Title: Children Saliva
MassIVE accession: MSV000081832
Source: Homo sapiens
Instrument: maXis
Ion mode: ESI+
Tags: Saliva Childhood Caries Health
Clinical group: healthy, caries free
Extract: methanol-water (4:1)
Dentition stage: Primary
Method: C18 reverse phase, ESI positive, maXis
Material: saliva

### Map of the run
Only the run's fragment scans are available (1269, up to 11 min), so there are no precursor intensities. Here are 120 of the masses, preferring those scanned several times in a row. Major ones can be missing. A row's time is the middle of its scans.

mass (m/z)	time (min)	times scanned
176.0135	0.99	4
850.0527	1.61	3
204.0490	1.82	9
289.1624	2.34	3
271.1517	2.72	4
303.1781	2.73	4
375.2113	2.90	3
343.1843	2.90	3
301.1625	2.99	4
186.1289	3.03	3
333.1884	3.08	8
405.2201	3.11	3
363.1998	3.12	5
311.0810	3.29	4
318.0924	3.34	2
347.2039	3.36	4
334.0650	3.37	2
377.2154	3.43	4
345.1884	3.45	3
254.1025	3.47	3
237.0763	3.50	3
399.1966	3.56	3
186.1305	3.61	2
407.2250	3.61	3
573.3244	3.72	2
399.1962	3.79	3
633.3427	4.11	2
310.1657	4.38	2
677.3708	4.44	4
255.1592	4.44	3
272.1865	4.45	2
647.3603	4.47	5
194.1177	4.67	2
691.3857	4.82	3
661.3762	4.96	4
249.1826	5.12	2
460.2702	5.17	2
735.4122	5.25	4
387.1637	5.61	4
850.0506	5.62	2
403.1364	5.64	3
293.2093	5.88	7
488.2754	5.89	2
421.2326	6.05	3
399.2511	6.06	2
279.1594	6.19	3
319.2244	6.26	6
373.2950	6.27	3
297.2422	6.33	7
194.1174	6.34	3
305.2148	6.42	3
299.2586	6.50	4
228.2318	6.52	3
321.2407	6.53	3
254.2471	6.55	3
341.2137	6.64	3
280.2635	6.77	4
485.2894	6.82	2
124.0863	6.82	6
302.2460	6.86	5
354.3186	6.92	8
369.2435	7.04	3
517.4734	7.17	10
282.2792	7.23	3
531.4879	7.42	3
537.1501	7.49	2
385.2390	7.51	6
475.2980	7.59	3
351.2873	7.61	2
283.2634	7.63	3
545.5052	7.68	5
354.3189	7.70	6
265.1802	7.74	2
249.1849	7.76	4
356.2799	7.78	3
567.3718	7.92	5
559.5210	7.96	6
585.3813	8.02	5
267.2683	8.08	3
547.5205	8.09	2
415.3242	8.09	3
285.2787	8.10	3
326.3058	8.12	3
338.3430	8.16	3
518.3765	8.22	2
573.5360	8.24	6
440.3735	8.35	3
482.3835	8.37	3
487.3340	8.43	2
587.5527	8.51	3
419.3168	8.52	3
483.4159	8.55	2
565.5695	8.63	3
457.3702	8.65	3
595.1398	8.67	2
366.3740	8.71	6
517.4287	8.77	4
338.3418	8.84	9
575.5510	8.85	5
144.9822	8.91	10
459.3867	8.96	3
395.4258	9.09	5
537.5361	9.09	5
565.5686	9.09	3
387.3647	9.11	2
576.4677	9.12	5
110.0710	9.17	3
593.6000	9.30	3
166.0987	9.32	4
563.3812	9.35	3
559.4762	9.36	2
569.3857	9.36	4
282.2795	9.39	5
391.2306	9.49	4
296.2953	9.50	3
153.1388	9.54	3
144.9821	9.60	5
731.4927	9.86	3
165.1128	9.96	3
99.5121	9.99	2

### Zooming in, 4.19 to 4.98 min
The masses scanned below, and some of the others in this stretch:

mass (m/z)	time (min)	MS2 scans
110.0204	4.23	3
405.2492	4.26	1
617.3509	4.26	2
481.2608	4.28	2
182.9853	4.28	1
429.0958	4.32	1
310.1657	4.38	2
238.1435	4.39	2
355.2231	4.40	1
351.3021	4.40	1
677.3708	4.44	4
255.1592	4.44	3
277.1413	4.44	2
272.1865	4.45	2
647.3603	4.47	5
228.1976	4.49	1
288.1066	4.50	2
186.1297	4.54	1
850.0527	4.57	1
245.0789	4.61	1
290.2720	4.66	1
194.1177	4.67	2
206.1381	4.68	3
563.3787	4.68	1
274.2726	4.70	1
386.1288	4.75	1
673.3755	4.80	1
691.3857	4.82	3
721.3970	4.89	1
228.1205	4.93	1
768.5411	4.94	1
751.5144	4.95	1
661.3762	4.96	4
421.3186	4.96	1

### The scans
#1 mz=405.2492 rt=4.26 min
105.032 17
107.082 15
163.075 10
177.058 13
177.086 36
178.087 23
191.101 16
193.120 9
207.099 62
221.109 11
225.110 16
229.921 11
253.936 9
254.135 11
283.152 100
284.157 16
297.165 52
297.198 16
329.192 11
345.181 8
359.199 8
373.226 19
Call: Tentative composition C16H33N6O6+. A better scan would help confirm this.
Structure candidates for C16H32N6O6 [M+H]+, most likely first:
- CCOCN(COC)c1nc(N(COC)COC)nc(N(COC)COC)n1: 0.29
- something else: 0.71

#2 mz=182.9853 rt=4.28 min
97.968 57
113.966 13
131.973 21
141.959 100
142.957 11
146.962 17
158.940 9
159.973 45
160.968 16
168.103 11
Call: Likely inorganic or metal-containing ion.

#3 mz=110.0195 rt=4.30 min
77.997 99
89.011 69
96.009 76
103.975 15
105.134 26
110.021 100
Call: Likely inorganic or metal-containing ion. A better scan would help confirm this.

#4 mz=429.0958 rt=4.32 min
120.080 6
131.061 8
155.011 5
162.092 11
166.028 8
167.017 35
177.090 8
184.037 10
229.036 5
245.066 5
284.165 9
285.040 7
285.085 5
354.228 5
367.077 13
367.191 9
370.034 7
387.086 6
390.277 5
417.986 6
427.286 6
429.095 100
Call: Formula candidates: C17H21N2O9S+, score 0.14. Neutral losses: C2H2O to 387.086. Fragments with one fitting formula: 120.080 C8H10N+.

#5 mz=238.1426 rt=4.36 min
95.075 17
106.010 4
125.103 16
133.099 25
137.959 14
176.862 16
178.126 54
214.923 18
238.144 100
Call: Tentative composition C13H20NO3+. A better scan would help confirm this. Much of the strong signal is not assigned to this ion.

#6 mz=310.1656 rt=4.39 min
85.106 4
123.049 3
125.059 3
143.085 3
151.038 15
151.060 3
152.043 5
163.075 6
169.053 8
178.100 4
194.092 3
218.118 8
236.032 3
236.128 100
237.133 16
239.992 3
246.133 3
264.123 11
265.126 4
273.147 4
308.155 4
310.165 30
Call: Tentative composition C16H24NO5+.

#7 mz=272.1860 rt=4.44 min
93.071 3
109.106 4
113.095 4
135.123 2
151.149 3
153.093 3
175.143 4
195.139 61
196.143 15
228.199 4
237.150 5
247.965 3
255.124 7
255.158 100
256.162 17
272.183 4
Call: Tentative composition C14H26NO4+. A better scan would help confirm this.

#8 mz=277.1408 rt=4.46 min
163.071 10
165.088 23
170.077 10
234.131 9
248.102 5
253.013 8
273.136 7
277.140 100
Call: Tentative composition C14H22NaO4+. This ion alone may not settle the call.

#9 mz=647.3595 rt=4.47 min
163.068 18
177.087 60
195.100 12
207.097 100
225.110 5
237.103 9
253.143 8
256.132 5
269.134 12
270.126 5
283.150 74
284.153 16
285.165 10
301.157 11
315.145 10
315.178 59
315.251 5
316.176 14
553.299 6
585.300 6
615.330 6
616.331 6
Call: [M+H]+ of C24H46N12O9; best candidate, uncertain: COCN(COC)c1nc(NCOCNc2nc(N(COC)COC)nc(N(COC)COC)n2)nc(N(COC)COC)n1.
Structure candidates for C24H46N12O9 [M+H]+, most likely first:
- COCN(COC)c1nc(NCOCNc2nc(N(COC)COC)nc(N(COC)COC)n2)nc(N(COC)COC)n1: 0.55
- something else: 0.45

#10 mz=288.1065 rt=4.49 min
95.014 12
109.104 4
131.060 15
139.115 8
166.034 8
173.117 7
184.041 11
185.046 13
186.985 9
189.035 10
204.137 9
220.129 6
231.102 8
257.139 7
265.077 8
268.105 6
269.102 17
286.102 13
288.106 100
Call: Fragments with one fitting formula: 131.060 C8H7N2+, 95.014 C5H3O2+.

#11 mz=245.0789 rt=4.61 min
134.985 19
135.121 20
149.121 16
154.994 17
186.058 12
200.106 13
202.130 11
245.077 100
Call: Tentative composition C12H14NaO4+. A better scan would help confirm this.

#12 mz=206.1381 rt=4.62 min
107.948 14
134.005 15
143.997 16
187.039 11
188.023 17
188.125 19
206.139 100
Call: Tentative composition C9H20NO4+. A better scan would help confirm this.

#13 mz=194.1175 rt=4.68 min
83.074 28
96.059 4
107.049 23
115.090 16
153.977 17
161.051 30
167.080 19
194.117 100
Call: Tentative composition C11H16NO2+.

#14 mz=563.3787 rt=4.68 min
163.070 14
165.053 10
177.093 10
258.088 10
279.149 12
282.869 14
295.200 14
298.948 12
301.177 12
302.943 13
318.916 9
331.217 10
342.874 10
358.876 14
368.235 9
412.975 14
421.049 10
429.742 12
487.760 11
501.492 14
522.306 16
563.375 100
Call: Ion formula C27H56NaO10+; adduct and structure open. This ion alone may not settle the call. Much of the strong signal is not assigned to this ion.

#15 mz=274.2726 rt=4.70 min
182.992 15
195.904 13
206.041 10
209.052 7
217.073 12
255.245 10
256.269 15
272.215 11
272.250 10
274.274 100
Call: Tentative composition C16H36NO2+. A better scan would help confirm this.

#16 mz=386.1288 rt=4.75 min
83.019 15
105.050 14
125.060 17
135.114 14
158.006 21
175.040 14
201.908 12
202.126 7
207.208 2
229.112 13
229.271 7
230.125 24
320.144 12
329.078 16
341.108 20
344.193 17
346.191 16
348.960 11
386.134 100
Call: Neutral losses: CH3NO to 341.108. Fragments with one fitting formula: 125.060 C7H9O2+.

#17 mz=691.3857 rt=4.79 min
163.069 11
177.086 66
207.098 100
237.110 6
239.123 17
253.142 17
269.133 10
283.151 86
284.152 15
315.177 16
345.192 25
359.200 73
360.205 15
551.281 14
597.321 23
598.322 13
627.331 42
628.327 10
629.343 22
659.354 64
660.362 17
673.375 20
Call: C42H51N4O5+; most likely C42H50N4O5 as [M+H]+. No structure assigned. A better scan would help confirm this.
Structure candidates for C42H50N4O5 [M+H]+, most likely first:
- CCC12CC3CC4(CN5CCC67C(=C(C(=O)OC)CC8(CCOC48)C56)Nc4ccccc47)CN4c5ccccc5C5(CCN(CC(O)C1O)C25)C34: 0.21
- something else: 0.79

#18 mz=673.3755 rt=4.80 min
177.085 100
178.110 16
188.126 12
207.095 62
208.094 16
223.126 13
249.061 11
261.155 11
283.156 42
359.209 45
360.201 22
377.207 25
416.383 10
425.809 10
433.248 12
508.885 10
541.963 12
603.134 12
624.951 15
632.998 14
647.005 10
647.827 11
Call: Appears at about the same time as scan 17, and the two masses fit one molecule, C42H50N4O5, as [M+H]+ there and [M+H-H2O]+ here. That would make the ion C42H49N4O4+.

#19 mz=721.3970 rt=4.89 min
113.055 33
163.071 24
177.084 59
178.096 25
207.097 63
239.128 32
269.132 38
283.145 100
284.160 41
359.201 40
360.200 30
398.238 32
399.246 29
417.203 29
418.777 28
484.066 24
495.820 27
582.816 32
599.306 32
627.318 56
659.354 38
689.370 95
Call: Tentative composition C43H53N4O6+.
Structure candidates for C43H52N4O6 [M+H]+, most likely first:
- CCC1CC2CN3CCc4c([nH]c5c(-c6c(OC)ccc7c8c([nH]c67)C6(C(=O)OC)CC7CC(CC)C6N(CC8)C7)c(O)ccc45)C(C(=O)OC)(C2)C13: 0.19
- COC(=O)C1=C2Nc3ccccc3C23CCN2C(O)C4(CC5CC67CCOC6CCN6CCC(C5N(c5ccccc5OC)C4)C67)C4OCCC4(C1)C23: 0.05
- something else: 0.76

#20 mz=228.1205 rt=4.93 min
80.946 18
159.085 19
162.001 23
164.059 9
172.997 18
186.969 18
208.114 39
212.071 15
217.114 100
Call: Tentative composition C9H19NNaO4+. This ion alone may not settle the call. Much of the strong signal is not assigned to this ion.

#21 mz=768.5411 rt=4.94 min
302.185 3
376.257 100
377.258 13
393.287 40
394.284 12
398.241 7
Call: Tentative composition C42H70N7O6+. This ion alone may not settle the call.

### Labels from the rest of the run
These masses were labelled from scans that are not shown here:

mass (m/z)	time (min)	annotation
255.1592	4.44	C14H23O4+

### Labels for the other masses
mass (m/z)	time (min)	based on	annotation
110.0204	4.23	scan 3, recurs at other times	probably an inorganic or metal-containing ion (perhaps background, or a peak's tail)
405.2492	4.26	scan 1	tentatively C16H33N6O6+
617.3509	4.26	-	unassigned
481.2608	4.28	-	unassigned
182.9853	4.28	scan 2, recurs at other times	probably an inorganic or metal-containing ion (perhaps background, or a peak's tail)
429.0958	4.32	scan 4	unassigned
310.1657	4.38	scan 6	tentatively C16H24NO5+
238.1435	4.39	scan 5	tentatively C13H20NO3+ (the spectrum may be mixed)
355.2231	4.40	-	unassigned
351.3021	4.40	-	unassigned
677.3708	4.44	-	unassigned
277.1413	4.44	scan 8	tentatively C14H22NaO4+
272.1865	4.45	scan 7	tentatively C14H26NO4+
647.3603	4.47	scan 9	tentatively COCN(COC)c1nc(NCOCNc2nc(N(COC)COC)nc(N(COC)COC)n2)nc(N(COC)COC)n1, C24H46N12O9 [M+H]+, usually a lab contaminant
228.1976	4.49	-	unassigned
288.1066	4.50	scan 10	unassigned
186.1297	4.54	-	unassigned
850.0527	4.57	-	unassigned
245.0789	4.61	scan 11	tentatively C12H14NaO4+
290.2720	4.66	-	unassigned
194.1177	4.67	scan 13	tentatively C11H16NO2+
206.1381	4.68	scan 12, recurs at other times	tentatively C9H20NO4+ (perhaps background, or a peak's tail)
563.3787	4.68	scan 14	probably C27H56NaO10+ (the spectrum may be mixed)
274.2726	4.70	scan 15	tentatively C16H36NO2+
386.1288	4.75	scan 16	unassigned
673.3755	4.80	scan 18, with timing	probably [M+H-H2O]+ of the molecule that gives 691.3857 (C42H50N4O5)
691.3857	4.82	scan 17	probably C42H50N4O5 [M+H]+
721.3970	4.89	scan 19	tentatively C43H53N4O6+
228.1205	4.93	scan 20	tentatively C9H19NNaO4+ (the spectrum may be mixed)
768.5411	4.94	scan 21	tentatively C42H70N7O6+
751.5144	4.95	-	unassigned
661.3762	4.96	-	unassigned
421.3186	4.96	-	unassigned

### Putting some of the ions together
- At 4.82 min, 2 masses probably come from one molecule, C42H50N4O5: 691.3857 [M+H]+ and 673.3755 [M+H-H2O]+.